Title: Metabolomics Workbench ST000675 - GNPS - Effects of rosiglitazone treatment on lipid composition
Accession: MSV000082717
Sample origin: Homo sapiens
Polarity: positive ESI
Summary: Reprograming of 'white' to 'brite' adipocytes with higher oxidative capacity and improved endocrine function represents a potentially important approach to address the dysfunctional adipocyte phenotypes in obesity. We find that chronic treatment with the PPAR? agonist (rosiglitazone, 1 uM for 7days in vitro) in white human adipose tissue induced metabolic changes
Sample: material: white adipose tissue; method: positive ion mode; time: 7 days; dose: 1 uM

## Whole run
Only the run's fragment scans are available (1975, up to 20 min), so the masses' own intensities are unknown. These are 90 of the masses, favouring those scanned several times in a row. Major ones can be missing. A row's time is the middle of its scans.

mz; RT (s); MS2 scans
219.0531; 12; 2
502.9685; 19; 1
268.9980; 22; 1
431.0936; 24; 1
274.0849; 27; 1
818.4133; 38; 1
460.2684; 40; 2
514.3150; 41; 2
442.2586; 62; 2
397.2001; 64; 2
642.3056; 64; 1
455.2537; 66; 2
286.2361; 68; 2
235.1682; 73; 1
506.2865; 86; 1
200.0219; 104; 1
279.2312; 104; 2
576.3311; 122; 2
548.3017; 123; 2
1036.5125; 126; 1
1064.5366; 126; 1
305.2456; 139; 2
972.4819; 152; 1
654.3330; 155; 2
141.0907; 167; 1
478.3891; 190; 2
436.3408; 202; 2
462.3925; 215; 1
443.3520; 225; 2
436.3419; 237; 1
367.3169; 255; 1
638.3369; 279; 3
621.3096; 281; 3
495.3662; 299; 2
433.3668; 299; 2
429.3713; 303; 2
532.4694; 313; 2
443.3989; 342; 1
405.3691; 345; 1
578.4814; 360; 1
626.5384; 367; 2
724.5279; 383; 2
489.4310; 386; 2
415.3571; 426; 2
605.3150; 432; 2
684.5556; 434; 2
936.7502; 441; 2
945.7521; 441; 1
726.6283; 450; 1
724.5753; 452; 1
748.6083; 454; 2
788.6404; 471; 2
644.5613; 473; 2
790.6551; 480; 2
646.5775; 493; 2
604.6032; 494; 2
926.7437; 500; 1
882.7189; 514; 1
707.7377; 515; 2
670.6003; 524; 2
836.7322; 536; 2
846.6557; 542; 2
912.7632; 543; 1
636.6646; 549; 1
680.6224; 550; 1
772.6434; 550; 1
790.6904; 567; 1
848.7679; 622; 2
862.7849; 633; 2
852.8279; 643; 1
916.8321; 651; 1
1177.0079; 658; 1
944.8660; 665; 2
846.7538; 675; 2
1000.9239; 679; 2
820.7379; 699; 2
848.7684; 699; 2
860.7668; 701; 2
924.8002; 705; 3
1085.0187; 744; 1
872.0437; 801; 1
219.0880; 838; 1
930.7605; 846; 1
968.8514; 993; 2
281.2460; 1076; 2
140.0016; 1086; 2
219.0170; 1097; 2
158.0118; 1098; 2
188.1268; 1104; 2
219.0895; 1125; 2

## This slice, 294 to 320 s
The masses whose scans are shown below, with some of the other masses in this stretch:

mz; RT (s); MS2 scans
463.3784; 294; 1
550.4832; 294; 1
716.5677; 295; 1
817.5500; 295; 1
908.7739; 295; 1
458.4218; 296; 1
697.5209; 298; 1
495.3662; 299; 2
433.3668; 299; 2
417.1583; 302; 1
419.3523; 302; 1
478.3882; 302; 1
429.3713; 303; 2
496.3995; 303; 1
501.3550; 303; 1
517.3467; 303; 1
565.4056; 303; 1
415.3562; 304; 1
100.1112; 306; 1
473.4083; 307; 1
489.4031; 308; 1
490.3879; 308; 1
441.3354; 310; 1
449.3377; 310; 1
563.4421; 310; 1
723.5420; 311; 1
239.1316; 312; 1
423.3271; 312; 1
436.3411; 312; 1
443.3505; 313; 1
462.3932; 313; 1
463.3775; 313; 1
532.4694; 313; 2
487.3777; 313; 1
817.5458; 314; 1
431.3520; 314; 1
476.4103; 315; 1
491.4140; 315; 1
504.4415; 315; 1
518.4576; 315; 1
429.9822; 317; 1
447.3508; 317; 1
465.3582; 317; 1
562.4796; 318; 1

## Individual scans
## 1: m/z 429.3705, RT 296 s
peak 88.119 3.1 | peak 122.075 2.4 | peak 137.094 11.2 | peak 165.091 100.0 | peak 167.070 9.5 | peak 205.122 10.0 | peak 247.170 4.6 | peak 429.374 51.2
Likely formula C29H48O2 ([M+H]+, ion C29H49O2+).
Ranked candidates for C29H48O2 [M+H]+:
  Cc1c(C)c2c(c(C)c1O)CCC(C)(C=CCC(C)CCCC(C)CCCC(C)C)O2 19%
  Cc1c(C)c2c(c(C)c1O)CCC(C)(CCCC(C)CCCC(C)CCC1CC1C)O2 5%
  C=C(C)C(CCC(C)CCCC(C)C)CCC1(C)CCc2c(C)c(O)c(C)c(C)c2O1 4%
  CCCCCCCCCCCCCC=CCC1(C)CCc2c(C)c(O)c(C)c(C)c2O1 3%
  not listed 69%
Assigned peaks:
  165.091 C10H13O2+
  205.122 C13H17O2+
  247.170 C16H23O2+
  429.374 C29H49O2+ (precursor)

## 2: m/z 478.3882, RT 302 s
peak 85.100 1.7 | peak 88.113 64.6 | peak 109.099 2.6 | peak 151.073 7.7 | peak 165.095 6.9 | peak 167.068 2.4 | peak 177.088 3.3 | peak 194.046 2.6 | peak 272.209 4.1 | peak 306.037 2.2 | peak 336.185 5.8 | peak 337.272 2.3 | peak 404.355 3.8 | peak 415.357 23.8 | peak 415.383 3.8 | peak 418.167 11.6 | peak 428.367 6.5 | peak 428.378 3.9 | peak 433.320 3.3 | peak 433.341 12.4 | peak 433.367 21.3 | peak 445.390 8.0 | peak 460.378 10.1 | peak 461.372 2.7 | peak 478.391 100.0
Best ion formula, uncertain: C29H52NO4+.
Assigned peaks:
  88.113 C5H14N+
  404.355 C26H46NO2+ (loss of C3H6O2)
  415.357 C28H47O2+ (loss of CH5NO2)
  428.378 C25H50NO4+ (loss of C4H2)
  433.367 C28H49O3+ (loss of CH3NO)
  460.378 C29H50NO3+ (loss of H2O)
  478.391 C29H52NO4+ (precursor)

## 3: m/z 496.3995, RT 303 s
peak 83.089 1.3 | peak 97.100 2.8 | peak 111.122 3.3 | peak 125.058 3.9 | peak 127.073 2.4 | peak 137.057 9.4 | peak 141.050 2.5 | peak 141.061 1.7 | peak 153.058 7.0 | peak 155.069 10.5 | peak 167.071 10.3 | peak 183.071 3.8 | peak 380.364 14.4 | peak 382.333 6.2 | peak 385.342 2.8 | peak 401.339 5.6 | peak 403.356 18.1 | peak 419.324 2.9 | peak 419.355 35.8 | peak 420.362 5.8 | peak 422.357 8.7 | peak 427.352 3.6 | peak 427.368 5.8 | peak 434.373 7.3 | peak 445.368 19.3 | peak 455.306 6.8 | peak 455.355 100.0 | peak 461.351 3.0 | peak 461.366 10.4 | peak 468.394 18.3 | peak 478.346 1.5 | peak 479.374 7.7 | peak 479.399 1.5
Best ion formula, uncertain: C29H54NO5+.

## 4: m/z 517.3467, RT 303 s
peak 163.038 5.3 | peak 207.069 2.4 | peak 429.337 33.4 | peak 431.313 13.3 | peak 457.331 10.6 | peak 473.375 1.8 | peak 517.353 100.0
Formula candidates: C26H49N2O8+ 0.19.

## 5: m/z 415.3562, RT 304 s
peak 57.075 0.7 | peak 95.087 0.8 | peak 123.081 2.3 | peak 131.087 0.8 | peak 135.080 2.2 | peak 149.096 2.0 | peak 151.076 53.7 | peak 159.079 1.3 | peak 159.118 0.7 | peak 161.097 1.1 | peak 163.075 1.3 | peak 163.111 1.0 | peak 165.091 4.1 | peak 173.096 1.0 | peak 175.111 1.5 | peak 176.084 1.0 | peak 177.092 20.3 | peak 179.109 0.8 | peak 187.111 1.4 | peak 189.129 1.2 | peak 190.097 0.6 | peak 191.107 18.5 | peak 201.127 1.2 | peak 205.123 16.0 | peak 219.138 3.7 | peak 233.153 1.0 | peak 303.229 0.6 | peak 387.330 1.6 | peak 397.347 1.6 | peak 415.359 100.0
The ion is C28H47O2+.
Assigned peaks:
  123.081 C8H11O+
  135.080 C9H11O+
  151.076 C9H11O2+
  165.091 C10H13O2+
  177.092 C11H13O2+
  191.107 C12H15O2+
  205.123 C13H17O2+
  219.138 C14H19O2+
  415.359 C28H47O2+ (precursor)

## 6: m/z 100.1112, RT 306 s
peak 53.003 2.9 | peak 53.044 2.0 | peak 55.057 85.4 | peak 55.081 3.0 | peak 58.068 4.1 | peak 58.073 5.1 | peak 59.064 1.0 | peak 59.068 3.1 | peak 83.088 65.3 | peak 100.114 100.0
The ion is C6H14N+. A better scan would help confirm this.

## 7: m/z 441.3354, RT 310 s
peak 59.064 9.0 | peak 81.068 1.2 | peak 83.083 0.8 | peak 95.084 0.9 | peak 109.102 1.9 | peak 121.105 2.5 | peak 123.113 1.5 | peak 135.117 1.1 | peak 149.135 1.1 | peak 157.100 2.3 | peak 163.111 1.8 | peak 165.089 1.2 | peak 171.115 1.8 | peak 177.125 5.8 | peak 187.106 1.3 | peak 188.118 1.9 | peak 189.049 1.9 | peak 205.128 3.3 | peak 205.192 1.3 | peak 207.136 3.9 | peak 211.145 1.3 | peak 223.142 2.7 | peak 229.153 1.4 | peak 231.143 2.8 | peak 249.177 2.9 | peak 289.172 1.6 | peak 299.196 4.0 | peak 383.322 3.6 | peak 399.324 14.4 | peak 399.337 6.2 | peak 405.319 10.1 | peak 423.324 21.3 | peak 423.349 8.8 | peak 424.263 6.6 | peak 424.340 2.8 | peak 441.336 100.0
The ion is C29H45O3+.

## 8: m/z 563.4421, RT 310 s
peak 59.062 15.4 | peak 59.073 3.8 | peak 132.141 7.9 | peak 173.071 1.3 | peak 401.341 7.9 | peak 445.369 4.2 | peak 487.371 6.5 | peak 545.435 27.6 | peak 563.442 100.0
Neutral losses: H2O to 545.435. Low-mass fragments fit 59.062 C2H7N2+.

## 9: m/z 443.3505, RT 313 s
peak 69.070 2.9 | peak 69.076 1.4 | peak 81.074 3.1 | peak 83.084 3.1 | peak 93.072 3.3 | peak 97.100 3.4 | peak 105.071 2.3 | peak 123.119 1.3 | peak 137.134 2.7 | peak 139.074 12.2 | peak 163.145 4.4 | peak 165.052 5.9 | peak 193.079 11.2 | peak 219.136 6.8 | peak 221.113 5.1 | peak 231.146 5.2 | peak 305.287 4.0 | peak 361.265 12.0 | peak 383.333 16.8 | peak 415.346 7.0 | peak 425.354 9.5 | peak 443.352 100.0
Best ion formula, uncertain: C29H47O3+.

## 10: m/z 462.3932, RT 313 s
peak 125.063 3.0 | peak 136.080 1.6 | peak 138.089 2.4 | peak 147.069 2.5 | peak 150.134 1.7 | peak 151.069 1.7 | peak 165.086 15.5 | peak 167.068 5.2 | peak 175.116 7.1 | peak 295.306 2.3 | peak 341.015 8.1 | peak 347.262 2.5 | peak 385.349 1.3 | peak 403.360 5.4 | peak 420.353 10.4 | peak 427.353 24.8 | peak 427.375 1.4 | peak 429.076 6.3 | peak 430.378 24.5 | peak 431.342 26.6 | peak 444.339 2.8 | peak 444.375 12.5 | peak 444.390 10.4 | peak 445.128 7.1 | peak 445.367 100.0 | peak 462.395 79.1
Best ion formula, uncertain: C29H52NO3+.

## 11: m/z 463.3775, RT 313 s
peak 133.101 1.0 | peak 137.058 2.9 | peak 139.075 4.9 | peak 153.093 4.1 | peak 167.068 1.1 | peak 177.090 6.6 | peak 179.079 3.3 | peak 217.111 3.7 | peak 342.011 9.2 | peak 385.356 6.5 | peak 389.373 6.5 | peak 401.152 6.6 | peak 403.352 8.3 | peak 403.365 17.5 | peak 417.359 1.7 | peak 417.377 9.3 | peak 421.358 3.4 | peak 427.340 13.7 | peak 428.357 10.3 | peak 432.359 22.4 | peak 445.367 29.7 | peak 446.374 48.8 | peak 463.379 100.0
Best ion formula, uncertain: C27H52NaO4+. This ion alone may not settle the call.
Assigned peaks:
  137.058 C6H10NaO2+
  139.075 C8H11O2+
  177.090 C9H14NaO2+
  389.373 C25H50NaO+ (loss of C2H2O3)
  445.367 C27H50NaO3+ (loss of H2O)
  463.379 C27H52NaO4+ (precursor)

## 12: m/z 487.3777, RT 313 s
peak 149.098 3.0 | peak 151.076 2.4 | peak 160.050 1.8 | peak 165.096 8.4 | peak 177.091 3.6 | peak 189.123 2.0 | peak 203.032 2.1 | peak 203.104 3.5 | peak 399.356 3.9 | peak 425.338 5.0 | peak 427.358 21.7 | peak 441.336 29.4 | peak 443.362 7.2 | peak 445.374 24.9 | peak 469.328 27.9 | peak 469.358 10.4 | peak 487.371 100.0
Neutral losses: C2H6O to 441.336, C2H4O2 to 427.358.

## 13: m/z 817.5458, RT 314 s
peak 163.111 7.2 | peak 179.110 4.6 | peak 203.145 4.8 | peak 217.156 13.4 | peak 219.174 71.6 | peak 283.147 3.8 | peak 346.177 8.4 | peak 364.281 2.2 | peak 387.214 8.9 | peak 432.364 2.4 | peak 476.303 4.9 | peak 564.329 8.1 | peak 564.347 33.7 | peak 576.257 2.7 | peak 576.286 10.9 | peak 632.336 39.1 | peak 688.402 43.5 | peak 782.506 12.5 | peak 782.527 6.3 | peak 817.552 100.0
Likely formula C48H69N3O7 ([M+NH4]+, ion C48H73N4O7+).
Ranked candidates for C48H69N3O7 [M+NH4]+:
  CC(C)(C)c1cc(Cn2c(=O)n(Cc3cc(C(C)(C)C)c(O)c(C(C)(C)C)c3)c(=O)n(C(O)c3cc(C(C)(C)C)c(O)c(C(C)(C)C)c3)c2=O)cc(C(C)(C)C)c1O (in silico) 12%
  CC(C)(C)c1cc(Cn2c(=O)n(Cc3cc(C(C)(C)C)c(O)c(C(C)(C)C)c3)c(=O)n(Cc3cc(C(C)(C)C)c(O)c(C(C)(C)CO)c3)c2=O)cc(C(C)(C)C)c1O (in silico) 4%
  not listed 84%
Assigned peaks:
  203.145 C14H19O+
  217.156 C10H21N2O3+
  219.174 C15H23O+
  346.177 C18H24N3O4+
  476.303 C27H42NO6+
  564.329 C34H46NO6+
  564.347 C33H46N3O5+
  632.336 C36H46N3O7+
  688.402 C40H54N3O7+
  782.506 C48H68N3O6+ (loss of H2O + NH3)
  817.552 C48H73N4O7+ (precursor)

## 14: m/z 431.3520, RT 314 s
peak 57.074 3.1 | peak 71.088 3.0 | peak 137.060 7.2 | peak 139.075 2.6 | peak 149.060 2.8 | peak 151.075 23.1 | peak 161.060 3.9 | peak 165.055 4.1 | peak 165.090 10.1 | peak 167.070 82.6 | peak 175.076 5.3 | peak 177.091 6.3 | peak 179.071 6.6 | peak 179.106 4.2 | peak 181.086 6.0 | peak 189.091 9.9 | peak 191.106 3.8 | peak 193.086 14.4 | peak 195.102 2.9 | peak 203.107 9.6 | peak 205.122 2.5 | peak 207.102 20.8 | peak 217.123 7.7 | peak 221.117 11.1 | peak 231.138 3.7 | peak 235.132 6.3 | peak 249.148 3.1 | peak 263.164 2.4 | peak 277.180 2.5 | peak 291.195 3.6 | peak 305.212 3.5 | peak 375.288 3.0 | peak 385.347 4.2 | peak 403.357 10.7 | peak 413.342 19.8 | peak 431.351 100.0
The ion is C28H47O3+.
Assigned peaks:
  137.060 C8H9O2+
  151.075 C9H11O2+
  161.060 C10H9O2+
  165.055 C9H9O3+
  165.090 C10H13O2+
  167.070 C9H11O3+
  175.076 C11H11O2+
  177.091 C11H13O2+
  179.071 C10H11O3+
  179.106 C11H15O2+
  181.086 C10H13O3+
  189.091 C12H13O2+
  191.106 C12H15O2+
  193.086 C11H13O3+
  203.107 C13H15O2+
  207.102 C12H15O3+
  217.123 C14H17O2+
  221.117 C13H17O3+
  231.138 C15H19O2+
  235.132 C14H19O3+
  291.195 C18H27O3+
  305.212 C19H29O3+
  385.347 C27H45O+ (loss of CH2O2)
  403.357 C27H47O2+ (loss of CO)
  413.342 C28H45O2+ (loss of H2O)
  431.351 C28H47O3+ (precursor)

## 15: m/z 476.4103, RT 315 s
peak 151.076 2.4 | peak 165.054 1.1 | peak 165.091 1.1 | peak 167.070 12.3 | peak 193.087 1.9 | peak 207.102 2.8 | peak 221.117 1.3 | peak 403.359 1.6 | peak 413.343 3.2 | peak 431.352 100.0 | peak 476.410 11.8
Neutral losses: C2H7N to 431.352. Formula candidates: C30H54NO3+ 0.83. The first would be C30H53NO3 as [M+H]+. Under C30H54NO3+: fragment formulas: 431.352 C28H47O3+, 167.070 C9H11O3+.

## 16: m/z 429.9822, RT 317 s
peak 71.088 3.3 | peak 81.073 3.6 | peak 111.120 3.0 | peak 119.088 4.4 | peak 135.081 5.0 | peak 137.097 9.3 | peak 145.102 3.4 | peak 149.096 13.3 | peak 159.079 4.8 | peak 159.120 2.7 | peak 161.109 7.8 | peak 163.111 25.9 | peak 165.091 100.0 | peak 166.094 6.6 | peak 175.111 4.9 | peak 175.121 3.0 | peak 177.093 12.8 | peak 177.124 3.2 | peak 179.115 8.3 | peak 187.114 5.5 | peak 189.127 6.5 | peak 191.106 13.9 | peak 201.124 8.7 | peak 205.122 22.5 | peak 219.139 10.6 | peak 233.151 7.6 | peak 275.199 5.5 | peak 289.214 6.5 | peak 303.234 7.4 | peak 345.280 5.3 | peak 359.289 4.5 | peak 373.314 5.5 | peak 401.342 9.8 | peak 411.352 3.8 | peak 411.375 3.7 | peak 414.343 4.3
Low-mass fragments fit 137.097 C9H13O+. Formula candidates: C13H18BrKN3O4S+ 0.48.

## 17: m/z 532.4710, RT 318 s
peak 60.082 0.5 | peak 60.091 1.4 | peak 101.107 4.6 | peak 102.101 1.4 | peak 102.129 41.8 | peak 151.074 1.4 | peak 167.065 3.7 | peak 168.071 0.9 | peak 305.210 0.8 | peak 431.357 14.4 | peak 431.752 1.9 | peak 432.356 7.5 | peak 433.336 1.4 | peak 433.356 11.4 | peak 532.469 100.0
Low-mass fragments fit 102.129 C6H16N+, 101.107 C5H13N2+.

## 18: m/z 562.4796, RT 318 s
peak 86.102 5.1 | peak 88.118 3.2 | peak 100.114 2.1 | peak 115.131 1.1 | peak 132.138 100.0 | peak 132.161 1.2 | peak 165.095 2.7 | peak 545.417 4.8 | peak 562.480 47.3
Low-mass fragments fit 132.138 C7H18NO+. Formula candidates: C35H64NO4+ 0.25.

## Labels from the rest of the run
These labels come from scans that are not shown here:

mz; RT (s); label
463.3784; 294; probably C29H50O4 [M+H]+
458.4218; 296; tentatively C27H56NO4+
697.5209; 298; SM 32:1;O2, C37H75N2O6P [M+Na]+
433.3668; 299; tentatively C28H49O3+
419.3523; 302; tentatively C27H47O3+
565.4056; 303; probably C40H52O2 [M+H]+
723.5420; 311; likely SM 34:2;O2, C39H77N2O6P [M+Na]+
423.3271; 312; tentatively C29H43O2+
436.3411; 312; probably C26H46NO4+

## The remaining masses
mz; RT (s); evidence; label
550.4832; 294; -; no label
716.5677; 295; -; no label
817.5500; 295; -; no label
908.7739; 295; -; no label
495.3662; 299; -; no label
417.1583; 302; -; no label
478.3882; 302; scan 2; tentatively C29H52NO4+
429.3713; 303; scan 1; probably C29H48O2 [M+H]+
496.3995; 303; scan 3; tentatively C29H54NO5+
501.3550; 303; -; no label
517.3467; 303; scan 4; no label
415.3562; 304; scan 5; C28H47O2+
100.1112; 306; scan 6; probably C6H14N+
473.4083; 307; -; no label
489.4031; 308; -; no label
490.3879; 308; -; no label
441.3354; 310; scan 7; probably C29H45O3+
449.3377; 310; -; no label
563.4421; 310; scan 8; no label
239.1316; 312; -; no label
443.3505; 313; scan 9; tentatively C29H47O3+
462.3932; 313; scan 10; tentatively C29H52NO3+
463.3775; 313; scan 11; tentatively C27H52NaO4+
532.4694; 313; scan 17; no label
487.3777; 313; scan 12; no label
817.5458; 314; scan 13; probably C48H69N3O7 [M+NH4]+
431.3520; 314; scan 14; C28H47O3+
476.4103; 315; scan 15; no label
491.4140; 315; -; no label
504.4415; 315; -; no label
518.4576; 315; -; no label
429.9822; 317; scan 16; no label
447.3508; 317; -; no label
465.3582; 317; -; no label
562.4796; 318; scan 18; no label